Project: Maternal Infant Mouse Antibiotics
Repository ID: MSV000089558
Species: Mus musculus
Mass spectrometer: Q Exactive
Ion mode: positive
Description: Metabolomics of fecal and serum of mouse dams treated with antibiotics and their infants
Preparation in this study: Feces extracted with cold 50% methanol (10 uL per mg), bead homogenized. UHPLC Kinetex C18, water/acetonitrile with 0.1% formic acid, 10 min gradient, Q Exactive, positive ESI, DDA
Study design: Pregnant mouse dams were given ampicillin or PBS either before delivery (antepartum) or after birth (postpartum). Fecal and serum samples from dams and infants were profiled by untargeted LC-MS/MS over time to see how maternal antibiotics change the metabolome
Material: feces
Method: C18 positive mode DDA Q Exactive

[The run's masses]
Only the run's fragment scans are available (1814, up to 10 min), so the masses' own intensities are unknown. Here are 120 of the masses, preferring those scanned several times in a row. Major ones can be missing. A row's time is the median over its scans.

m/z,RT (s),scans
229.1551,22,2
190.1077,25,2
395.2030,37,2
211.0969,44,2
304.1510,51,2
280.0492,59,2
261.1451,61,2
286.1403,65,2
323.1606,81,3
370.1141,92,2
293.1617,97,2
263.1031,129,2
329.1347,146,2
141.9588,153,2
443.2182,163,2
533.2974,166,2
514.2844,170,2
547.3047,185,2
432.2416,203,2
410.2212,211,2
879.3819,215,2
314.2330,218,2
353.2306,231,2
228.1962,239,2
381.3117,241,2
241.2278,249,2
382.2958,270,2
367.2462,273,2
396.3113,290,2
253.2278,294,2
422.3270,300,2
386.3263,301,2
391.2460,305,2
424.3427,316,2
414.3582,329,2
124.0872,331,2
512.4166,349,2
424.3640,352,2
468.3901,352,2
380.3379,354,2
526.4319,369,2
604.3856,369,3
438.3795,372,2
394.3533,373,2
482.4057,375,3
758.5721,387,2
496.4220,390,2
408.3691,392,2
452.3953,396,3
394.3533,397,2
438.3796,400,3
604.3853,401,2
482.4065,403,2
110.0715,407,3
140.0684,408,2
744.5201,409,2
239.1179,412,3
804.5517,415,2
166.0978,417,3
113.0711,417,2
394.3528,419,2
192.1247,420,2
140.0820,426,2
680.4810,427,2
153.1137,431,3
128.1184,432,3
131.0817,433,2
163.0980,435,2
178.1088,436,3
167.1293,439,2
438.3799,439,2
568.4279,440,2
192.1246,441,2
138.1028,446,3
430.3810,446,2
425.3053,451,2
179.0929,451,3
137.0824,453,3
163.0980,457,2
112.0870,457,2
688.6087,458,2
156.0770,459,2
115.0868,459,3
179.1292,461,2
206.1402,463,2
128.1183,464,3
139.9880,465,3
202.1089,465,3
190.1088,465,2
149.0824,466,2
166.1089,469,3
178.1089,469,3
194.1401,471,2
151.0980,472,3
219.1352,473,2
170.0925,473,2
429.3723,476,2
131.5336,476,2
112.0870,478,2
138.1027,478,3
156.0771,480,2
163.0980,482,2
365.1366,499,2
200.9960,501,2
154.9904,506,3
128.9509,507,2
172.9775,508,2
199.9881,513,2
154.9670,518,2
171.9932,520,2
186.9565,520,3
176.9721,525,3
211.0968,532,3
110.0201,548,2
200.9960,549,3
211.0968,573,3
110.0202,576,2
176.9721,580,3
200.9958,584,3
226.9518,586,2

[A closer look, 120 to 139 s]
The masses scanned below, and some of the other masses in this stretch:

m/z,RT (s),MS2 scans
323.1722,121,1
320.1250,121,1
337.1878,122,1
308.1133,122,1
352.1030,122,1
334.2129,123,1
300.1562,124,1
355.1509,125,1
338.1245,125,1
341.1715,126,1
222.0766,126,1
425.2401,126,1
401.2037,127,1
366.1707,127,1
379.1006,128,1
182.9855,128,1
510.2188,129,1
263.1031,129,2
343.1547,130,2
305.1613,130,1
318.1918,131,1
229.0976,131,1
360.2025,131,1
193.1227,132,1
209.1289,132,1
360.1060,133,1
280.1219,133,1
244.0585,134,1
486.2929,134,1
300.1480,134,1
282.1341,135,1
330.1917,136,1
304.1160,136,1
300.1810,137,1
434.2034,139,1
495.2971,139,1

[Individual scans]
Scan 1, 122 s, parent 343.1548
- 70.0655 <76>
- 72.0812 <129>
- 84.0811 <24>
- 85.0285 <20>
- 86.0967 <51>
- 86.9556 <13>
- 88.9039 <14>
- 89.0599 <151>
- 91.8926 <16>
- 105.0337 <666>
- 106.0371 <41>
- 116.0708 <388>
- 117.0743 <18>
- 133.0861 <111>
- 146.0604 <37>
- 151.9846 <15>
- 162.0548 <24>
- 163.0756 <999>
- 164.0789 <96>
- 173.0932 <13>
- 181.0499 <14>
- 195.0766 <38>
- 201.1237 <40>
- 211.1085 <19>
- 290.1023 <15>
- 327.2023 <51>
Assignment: Likely Di(propylene glycol) dibenzoate, CC(COCC(C)OC(=O)c1ccccc1)OC(=O)c1ccccc1 or a close isomer (C20H22O5, [M+H]+). Estimated probability 0.88.
Fragment ions: 105.0337: C7H5O+; 163.0756: C10H11O2+ (C10H12O3 lost)
Candidates for C20H22O5 [M+H]+, with the chance of each: Di(propylene glycol) dibenzoate, CC(COCC(C)OC(=O)c1ccccc1)OC(=O)c1ccccc1 47%; 2-(2-benzoyloxypropoxy)propyl benzoate, CC(COC(=O)c1ccccc1)OCC(C)OC(=O)c1ccccc1 15%; 3-(3-benzoyloxypropoxy)propyl benzoate, O=C(OCCCOCCCOC(=O)c1ccccc1)c1ccccc1 7%; 2-(1-benzoyloxypropan-2-yloxy)propyl benzoate, CC(COC(=O)c1ccccc1)OC(C)COC(=O)c1ccccc1 4%; something else 27%

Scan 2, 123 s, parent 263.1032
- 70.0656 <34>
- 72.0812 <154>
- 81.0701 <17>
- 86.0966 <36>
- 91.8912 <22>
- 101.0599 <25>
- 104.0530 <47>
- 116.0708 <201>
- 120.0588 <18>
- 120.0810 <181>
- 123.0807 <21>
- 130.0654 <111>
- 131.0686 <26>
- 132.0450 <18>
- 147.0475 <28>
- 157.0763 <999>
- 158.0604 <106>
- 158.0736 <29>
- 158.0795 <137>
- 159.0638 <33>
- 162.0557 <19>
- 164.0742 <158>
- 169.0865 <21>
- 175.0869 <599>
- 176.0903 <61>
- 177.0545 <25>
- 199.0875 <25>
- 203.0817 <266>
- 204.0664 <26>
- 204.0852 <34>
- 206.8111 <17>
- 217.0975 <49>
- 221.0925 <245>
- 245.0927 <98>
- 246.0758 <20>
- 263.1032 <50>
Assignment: Likely formula C13H14N2O4 ([M+H]+, ion C13H15N2O4+). Estimated probability 0.95. Likely class: Indoles and derivatives.
Fragment ions: 72.0812: C4H10N+ (C9H5NO4 lost); 116.0708: C5H10NO2+ (C8H5NO2 lost); 120.0810: C8H10N+ (C5H5NO4 lost); 130.0654: C9H8N+ (C4H7NO4 lost); 157.0763: C10H9N2+ (C3H6O4 lost); 158.0604: C10H8NO+ (C3H7NO3 lost); 175.0869: C10H11N2O+ (C3H4O3 lost); 203.0817: C11H11N2O2+ (C2H4O2 lost); 217.0975: C12H13N2O2+ (CH2O2 lost); 221.0925: C11H13N2O3+ (C2H2O lost); 245.0927: C13H13N2O3+ (H2O lost); 263.1032: precursor
Candidates for C13H14N2O4 [M+H]+, with the chance of each: CC(=O)N1C(C(=O)O)CC2(O)c3ccccc3NC12 40%; 2-acetamido-3-(2-oxo-1,3-dihydroindol-3-yl)propanoic acid, CC(=O)NC(CC1C(=O)Nc2ccccc21)C(=O)O 16%; something else 44%

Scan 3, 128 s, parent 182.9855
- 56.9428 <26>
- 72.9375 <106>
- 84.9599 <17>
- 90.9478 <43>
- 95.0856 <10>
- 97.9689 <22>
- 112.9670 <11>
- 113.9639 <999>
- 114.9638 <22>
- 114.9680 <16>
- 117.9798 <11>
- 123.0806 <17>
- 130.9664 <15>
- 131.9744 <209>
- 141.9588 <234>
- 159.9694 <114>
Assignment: Reads as inorganic or metal-containing ion. Estimated probability 0.80.

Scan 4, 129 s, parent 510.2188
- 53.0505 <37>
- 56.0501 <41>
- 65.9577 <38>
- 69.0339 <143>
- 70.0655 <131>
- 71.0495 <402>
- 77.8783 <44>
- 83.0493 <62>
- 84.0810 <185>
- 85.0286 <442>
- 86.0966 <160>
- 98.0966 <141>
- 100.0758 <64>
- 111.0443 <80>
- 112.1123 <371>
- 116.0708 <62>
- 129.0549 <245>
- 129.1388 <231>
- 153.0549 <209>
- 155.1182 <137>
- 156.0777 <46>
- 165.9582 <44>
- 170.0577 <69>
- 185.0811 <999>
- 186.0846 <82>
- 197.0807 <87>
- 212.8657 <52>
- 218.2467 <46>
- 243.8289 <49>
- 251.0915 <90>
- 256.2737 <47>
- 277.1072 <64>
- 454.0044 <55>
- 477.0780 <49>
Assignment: Ion formula C21H36NO13+; adduct and structure open. Estimated probability 1.00.
Fragment ions: 69.0339: C4H5O+; 71.0495: C4H7O+; 83.0493: C5H7O+; 85.0286: C4H5O2+; 111.0443: C6H7O2+; 129.0549: C6H9O3+; 153.0549: C8H9O3+; 185.0811: C9H13O4+; 197.0807: C10H13O4+; 251.0915: C13H15O5+; 277.1072: C15H17O5+

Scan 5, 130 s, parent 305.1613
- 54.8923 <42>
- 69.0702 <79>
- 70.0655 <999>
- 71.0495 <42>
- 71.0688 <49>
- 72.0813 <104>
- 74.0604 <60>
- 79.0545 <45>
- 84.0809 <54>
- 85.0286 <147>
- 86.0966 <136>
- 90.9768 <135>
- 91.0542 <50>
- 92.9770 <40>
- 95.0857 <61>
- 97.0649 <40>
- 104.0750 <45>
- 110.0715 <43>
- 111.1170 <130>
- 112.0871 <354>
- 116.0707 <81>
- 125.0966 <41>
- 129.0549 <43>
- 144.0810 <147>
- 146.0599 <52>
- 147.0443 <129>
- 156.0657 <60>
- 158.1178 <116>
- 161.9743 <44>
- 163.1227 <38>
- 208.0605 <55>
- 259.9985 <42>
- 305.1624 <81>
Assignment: Tentative composition C15H21N4O3+. Estimated probability 0.53.
Fragment ions: 69.0702: C5H9+; 70.0655: C4H8N+; 71.0495: C4H7O+; 72.0813: C4H10N+; 74.0604: C3H8NO+; 79.0545: C6H7+; 84.0809: C5H10N+; 85.0286: C4H5O2+; 86.0966: C5H12N+; 91.0542: C7H7+; 95.0857: C7H11+; 110.0715: C5H8N3+ (C10H13NO3 lost); 111.1170: C8H15+ (C7H6N4O3 lost); 112.0871: C5H10N3+ (C10H11NO3 lost); 116.0707: C5H10NO2+ (C10H11N3O lost); 125.0966: C8H13O+ (C7H8N4O2 lost); 129.0549: C6H9O3+ (C9H12N4 lost); 144.0810: C10H10N+ (C5H11N3O3 lost); 146.0599: C9H8NO+ (C6H13N3O2 lost); 147.0443: C9H7O2+ (C6H14N4O lost); 156.0657: C7H10NO3+ (C8H11N3 lost); 158.1178: C8H16NO2+ (C7H5N3O lost); 305.1624: precursor

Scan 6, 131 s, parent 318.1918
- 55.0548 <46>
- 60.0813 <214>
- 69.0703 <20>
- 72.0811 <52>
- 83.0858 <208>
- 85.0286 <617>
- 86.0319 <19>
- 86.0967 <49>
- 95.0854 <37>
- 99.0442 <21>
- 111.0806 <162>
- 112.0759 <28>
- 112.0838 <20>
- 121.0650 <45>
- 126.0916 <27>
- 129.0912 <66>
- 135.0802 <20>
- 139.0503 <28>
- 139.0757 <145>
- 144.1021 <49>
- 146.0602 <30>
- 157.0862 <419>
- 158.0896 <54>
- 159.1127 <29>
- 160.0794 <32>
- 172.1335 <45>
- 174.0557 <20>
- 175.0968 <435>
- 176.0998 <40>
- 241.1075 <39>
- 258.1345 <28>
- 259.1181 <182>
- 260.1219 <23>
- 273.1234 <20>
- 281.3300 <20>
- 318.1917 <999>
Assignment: [M+H]+ of CAR 8:1;O2, C15H27NO6 (rule-based lipid annotation).
Fragment ions: 55.0548: C4H7+; 60.0813: C3H10N+; 72.0811: C4H10N+; 83.0858: C6H11+; 85.0286: C4H5O2+; 86.0967: C5H12N+; 95.0854: C7H11+; 111.0806: C7H11O+; 112.0759: C6H10NO+; 121.0650: C8H9O+; 126.0916: C7H12NO+ (C8H16O5 lost); 129.0912: C7H13O2+ (C8H15NO4 lost); 139.0757: C8H11O2+ (C7H17NO4 lost); 144.1021: C7H14NO2+ (C8H14O4 lost); 146.0602: C9H8NO+; 157.0862: C8H13O3+ (C7H15NO3 lost); 172.1335: C9H18NO2+ (C6H10O4 lost); 175.0968: C8H15O4+ (C7H13NO2 lost); 241.1075: C12H17O5+; 258.1345: C12H20NO5+ (C3H8O lost); 259.1181: C12H19O6+ (C3H9N lost); 318.1917: precursor

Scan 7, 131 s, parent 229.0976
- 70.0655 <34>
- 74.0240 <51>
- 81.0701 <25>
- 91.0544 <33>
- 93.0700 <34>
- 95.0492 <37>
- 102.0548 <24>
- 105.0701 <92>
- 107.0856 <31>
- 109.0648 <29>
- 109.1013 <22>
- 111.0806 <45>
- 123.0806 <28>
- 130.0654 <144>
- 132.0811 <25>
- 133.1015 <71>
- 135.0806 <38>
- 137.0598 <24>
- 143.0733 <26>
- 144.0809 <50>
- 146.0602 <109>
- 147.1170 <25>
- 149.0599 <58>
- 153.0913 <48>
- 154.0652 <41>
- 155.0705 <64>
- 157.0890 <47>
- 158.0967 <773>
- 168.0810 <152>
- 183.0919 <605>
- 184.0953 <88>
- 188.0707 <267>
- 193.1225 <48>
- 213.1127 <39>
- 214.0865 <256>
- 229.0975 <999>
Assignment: Ion formula C13H13N2O2+; adduct and structure open. Estimated probability 1.00.
Fragment ions: 70.0655: C4H8N+ (C9H5NO2 lost); 74.0240: C2H4NO2+ (C11H9N lost); 91.0544: C7H7+ (C6H6N2O2 lost); 93.0700: C7H9+ (C6H4N2O2 lost); 95.0492: C6H7O+ (C7H6N2O lost); 105.0701: C8H9+ (C5H4N2O2 lost); 130.0654: C9H8N+ (C4H5NO2 lost); 133.1015: C10H13+ (C3N2O2 lost); 135.0806: C9H11O+ (C4H2N2O lost); 144.0809: C10H10N+ (C3H3NO2 lost); 146.0602: C9H8NO+ (C4H5NO lost); 149.0599: C9H9O2+ (C4H4N2 lost); 154.0652: C11H8N+ (C2H5NO2 lost); 158.0967: C11H12N+ (C2HNO2 lost); 168.0810: C12H10N+ (CH3NO2 lost); 183.0919: C12H11N2+ (CH2O2 lost); 188.0707: C11H10NO2+ (C2H3N lost); 229.0975: precursor

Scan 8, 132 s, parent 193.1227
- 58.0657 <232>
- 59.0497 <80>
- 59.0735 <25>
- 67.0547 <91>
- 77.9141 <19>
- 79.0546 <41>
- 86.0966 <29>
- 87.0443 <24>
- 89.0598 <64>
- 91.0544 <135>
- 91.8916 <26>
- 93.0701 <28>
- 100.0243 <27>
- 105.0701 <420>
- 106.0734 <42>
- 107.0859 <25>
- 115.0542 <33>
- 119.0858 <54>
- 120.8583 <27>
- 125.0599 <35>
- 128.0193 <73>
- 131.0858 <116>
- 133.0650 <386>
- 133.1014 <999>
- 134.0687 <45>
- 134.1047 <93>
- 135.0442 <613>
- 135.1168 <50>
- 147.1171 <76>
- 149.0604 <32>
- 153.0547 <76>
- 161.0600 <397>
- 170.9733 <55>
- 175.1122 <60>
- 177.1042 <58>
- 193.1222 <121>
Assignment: Ion formula C12H17O2+; adduct and structure open. Estimated probability 1.00.
Fragment ions: 59.0497: C3H7O+ (C9H10O lost); 67.0547: C5H7+ (C7H10O2 lost); 79.0546: C6H7+ (C6H10O2 lost); 91.0544: C7H7+ (C5H10O2 lost); 105.0701: C8H9+ (C4H8O2 lost); 119.0858: C9H11+ (C3H6O2 lost); 131.0858: C10H11+ (C2H6O2 lost); 133.0650: C9H9O+ (C3H8O lost); 133.1014: C10H13+ (C2H4O2 lost); 135.0442: C8H7O2+ (C4H10 lost); 135.1168: C10H15+ (C2H2O2 lost); 147.1171: C11H15+ (CH2O2 lost); 175.1122: C12H15O+ (H2O lost); 193.1222: precursor
Candidates for C12H16O2 [M+H]+, with the chance of each: CC(=O)OC1CC2CC1C1CC=CC21 21%; C=C(C)C1C=CC2(C)OC(=O)CC2C1 6%; something else 73%

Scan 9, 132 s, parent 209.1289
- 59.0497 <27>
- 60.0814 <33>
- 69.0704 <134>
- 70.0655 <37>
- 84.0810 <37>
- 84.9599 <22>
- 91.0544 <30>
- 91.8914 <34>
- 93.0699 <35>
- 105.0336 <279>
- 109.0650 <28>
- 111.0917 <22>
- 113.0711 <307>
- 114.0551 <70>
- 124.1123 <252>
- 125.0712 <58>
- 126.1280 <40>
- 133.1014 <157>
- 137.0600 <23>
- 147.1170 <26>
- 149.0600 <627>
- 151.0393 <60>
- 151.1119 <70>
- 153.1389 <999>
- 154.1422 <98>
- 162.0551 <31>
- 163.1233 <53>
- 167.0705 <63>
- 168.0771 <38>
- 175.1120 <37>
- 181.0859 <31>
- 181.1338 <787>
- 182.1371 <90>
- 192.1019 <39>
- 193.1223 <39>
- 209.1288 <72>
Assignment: Ion formula C11H17N2O2+; adduct and structure open. Estimated probability 0.91.
Fragment ions: 69.0704: C5H9+ (C6H8N2O2 lost); 105.0336: C7H5O+ (C4H12N2O lost); 113.0711: C5H9N2O+ (C6H8O lost); 114.0551: C5H8NO2+ (C6H9N lost); 124.1123: C8H14N+ (C3H3NO2 lost); 125.0712: C6H9N2O+ (C5H8O lost); 133.1014: C10H13+ (CH4N2O2 lost); 149.0600: C9H9O2+ (C2H8N2 lost); 151.1119: C10H15O+ (CH2N2O lost); 153.1389: C9H17N2+ (C2O2 lost); 163.1233: C10H15N2+ (CH2O2 lost); 181.1338: C10H17N2O+ (CO lost); 209.1288: precursor

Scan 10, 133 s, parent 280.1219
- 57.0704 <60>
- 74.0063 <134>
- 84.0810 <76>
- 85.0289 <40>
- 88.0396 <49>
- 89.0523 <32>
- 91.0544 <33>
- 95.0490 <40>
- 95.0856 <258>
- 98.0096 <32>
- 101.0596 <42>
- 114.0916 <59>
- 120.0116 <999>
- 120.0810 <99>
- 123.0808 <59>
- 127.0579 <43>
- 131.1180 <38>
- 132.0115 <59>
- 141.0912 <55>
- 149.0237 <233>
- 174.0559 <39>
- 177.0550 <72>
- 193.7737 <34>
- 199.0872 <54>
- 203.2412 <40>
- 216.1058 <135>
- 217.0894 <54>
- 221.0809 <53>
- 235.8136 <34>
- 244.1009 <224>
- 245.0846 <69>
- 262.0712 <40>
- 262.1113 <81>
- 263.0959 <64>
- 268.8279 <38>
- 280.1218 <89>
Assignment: Likely formula C11H21NO5S ([M+H]+, ion C11H22NO5S+). Estimated probability 0.94.
Fragment ions: 57.0704: C4H9+; 74.0063: C2H4NS+; 84.0810: C5H10N+ (C6H12O5S lost); 88.0396: C3H6NO2+ (C8H16O3S lost); 95.0856: C7H11+ (C4H11NO5S lost); 101.0596: C5H9O2+ (C6H13NO3S lost); 114.0916: C6H12NO+ (C5H10O4S lost); 120.0116: C3H6NO2S+ (C8H16O3 lost); 120.0810: C8H10N+; 123.0808: C8H11O+; 127.0579: C7H11S+ (C4H11NO5 lost); 132.0115: C4H6NO2S+ (C7H16O3 lost); 141.0912: C8H13O2+ (C3H9NO3S lost); 149.0237: C8H5O3+; 216.1058: C10H18NO2S+ (CH2O2 + H2O lost); 217.0894: C10H17O3S+ (CH5NO2 lost); 244.1009: C11H18NO3S+ (2 H2O lost); 245.0846: C11H17O4S+ (H2O + NH3 lost); 262.1113: C11H20NO4S+ (H2O lost); 263.0959: C11H19O5S+ (NH3 lost); 280.1218: precursor
Candidates for C11H21NO5S [M+H]+, with the chance of each: CCCCCC(O)C(SCC(N)C(=O)O)C(=O)O (in silico) 15%; something else 85%

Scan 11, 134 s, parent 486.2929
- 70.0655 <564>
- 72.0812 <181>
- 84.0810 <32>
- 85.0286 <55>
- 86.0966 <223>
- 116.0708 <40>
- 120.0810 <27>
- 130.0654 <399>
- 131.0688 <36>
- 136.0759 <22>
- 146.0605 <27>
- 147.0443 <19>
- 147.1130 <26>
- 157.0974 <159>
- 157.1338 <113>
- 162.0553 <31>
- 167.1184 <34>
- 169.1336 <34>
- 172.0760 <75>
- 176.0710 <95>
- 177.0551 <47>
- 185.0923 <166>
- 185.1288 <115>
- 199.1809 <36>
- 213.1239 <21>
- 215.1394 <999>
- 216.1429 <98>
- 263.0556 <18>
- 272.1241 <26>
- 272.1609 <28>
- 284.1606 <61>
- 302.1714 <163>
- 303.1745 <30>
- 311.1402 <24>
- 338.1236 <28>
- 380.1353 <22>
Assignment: Likely formula C22H39N5O7 ([M+H]+, ion C22H40N5O7+). Estimated probability 0.98. Likely class: Polypeptides.
Fragment ions: 70.0655: C4H8N+; 72.0812: C4H10N+; 85.0286: C4H5O2+; 86.0966: C5H12N+; 116.0708: C5H10NO2+; 130.0654: C9H8N+; 157.0974: C7H13N2O2+; 157.1338: C8H17N2O+; 172.0760: C11H10NO+; 176.0710: C10H10NO2+; 177.0551: C10H9O3+; 185.0923: C8H13N2O3+; 185.1288: C9H17N2O2+; 215.1394: C10H19N2O3+; 284.1606: C13H22N3O4+; 302.1714: C13H24N3O5+ (C9H16N2O2 lost)

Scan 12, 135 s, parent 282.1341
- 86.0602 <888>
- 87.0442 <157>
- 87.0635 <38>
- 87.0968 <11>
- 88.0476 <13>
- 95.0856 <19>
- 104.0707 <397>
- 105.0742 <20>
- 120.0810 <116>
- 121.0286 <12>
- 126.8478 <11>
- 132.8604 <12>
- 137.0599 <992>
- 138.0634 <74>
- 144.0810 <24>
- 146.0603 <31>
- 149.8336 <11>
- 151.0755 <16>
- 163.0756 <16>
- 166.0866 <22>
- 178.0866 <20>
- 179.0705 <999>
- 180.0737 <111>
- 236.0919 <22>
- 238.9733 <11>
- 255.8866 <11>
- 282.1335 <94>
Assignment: Likely formula C14H19NO5 ([M+H]+, ion C14H20NO5+). Estimated probability 0.99.
Fragment ions: 86.0602: C4H8NO+ (C10H12O4 lost); 87.0442: C4H7O2+ (C10H13NO3 lost); 104.0707: C4H10NO2+ (C10H10O3 lost); 120.0810: C8H10N+ (C6H10O5 lost); 137.0599: C8H9O2+ (C6H11NO3 lost); 179.0705: C10H11O3+ (C4H9NO2 lost); 282.1335: precursor
Candidates for C14H19NO5 [M+H]+, with the chance of each: COc1cc(CCC(=O)NCCCC(=O)O)ccc1O 48%; something else 52%

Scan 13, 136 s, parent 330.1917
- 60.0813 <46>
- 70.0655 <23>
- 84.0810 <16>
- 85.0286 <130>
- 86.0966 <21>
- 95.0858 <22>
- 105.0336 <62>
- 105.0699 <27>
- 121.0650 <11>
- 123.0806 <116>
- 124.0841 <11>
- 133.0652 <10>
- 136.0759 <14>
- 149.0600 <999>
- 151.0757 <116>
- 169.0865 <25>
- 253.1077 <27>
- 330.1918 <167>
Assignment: Ion formula C16H28NO6+; adduct and structure open. Estimated probability 0.91.
Fragment ions: 60.0813: C3H10N+; 85.0286: C4H5O2+; 105.0336: C7H5O+; 123.0806: C8H11O+; 149.0600: C9H9O2+; 151.0757: C9H11O2+ (C7H17NO4 lost); 330.1918: precursor

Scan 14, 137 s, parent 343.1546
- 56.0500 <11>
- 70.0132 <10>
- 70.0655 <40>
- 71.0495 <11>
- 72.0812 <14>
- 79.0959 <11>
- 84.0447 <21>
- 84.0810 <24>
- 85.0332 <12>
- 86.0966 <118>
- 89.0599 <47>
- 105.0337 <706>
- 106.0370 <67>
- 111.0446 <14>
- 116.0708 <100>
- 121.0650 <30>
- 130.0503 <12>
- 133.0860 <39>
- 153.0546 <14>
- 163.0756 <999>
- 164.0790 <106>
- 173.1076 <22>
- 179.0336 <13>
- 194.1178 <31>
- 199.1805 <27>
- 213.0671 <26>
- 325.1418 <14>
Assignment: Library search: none. No confident formula. Low-mass fragments fit 116.0708 C5H10NO2+, 86.0966 C5H12N+.

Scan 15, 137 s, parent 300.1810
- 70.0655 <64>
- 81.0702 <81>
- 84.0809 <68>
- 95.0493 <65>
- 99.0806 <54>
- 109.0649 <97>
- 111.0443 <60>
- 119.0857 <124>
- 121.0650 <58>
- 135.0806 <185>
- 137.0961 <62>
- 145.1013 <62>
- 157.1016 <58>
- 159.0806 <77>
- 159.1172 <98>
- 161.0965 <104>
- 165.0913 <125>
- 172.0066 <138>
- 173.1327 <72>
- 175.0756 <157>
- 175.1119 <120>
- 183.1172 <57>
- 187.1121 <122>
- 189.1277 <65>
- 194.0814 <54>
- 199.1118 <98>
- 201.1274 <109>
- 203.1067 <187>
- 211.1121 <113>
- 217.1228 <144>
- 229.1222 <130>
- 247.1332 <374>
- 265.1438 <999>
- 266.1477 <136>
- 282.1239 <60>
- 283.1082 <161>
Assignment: Likely formula C15H22O5 ([M+NH4]+, ion C15H26NO5+). Estimated probability 0.96.
Fragment ions: 81.0702: C6H9+; 95.0493: C6H7O+; 99.0806: C6H11O+; 109.0649: C7H9O+ (C8H17NO4 lost); 111.0443: C6H7O2+ (C9H19NO3 lost); 119.0857: C9H11+ (C6H15NO5 lost); 121.0650: C8H9O+ (C7H17NO4 lost); 135.0806: C9H11O+ (C6H15NO4 lost); 137.0961: C9H13O+ (C6H13NO4 lost); 145.1013: C11H13+; 157.1016: C12H13+; 159.0806: C11H11O+; 159.1172: C12H15+; 161.0965: C11H13O+; 165.0913: C10H13O2+ (C5H13NO3 lost); 173.1327: C13H17+; 175.1119: C12H15O+; 183.1172: C14H15+; 187.1121: C13H15O+; 189.1277: C13H17O+; 199.1118: C14H15O+; 201.1274: C14H17O+; 203.1067: C13H15O2+; 211.1121: C15H15O+; 217.1228: C14H17O2+; 229.1222: C15H17O2+; 247.1332: C15H19O3+ (2 H2O + NH3 lost); 265.1438: C15H21O4+ (H2O + NH3 lost)

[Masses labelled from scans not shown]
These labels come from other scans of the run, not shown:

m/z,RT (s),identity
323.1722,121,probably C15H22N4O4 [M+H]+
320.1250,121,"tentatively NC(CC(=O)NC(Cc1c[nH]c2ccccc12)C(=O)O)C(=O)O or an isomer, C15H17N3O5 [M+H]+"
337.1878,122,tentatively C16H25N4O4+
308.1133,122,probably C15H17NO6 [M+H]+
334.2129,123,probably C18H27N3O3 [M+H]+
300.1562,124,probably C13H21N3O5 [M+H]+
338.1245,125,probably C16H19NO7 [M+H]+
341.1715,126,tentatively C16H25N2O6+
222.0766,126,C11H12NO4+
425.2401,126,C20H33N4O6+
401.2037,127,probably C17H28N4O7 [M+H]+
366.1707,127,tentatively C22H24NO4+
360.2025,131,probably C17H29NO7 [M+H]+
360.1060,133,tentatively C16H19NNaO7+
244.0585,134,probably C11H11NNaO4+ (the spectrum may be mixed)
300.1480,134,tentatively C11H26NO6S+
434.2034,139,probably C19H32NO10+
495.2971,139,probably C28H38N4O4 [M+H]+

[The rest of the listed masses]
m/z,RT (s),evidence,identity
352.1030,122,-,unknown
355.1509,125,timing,probably [M+NH4]+ of the molecule that gives 338.1245 (C16H19NO7)
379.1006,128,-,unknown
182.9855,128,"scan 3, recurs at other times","probably an inorganic or metal-containing ion (perhaps background, or a peak's tail)"
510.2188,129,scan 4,C21H36NO13+
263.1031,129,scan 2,probably C13H14N2O4 [M+H]+
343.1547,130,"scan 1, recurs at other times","likely Di(propylene glycol) dibenzoate or an isomer, C20H22O5 [M+H]+, usually a lab contaminant (perhaps background, or a peak's tail)"
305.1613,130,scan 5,tentatively C15H21N4O3+
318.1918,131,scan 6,"CAR 8:1;O2, C15H27NO6 [M+H]+"
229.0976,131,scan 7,C13H13N2O2+
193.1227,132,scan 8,C12H17O2+
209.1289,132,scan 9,C11H17N2O2+
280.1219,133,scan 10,probably C11H21NO5S [M+H]+
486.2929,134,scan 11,probably C22H39N5O7 [M+H]+
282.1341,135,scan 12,probably C14H19NO5 [M+H]+
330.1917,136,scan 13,C16H28NO6+
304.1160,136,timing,probably [M+Na]+ of the molecule that gives 282.1341 (C14H19NO5)
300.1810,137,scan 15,probably C15H22O5 [M+NH4]+

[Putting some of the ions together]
- At 125 s, 2 masses probably come from one molecule, C16H19NO7: 338.1245 [M+H]+ and 355.1509 [M+NH4]+.
- At 135 s, 2 masses probably come from one molecule, C14H19NO5: 282.1341 [M+H]+ and 304.1160 [M+Na]+.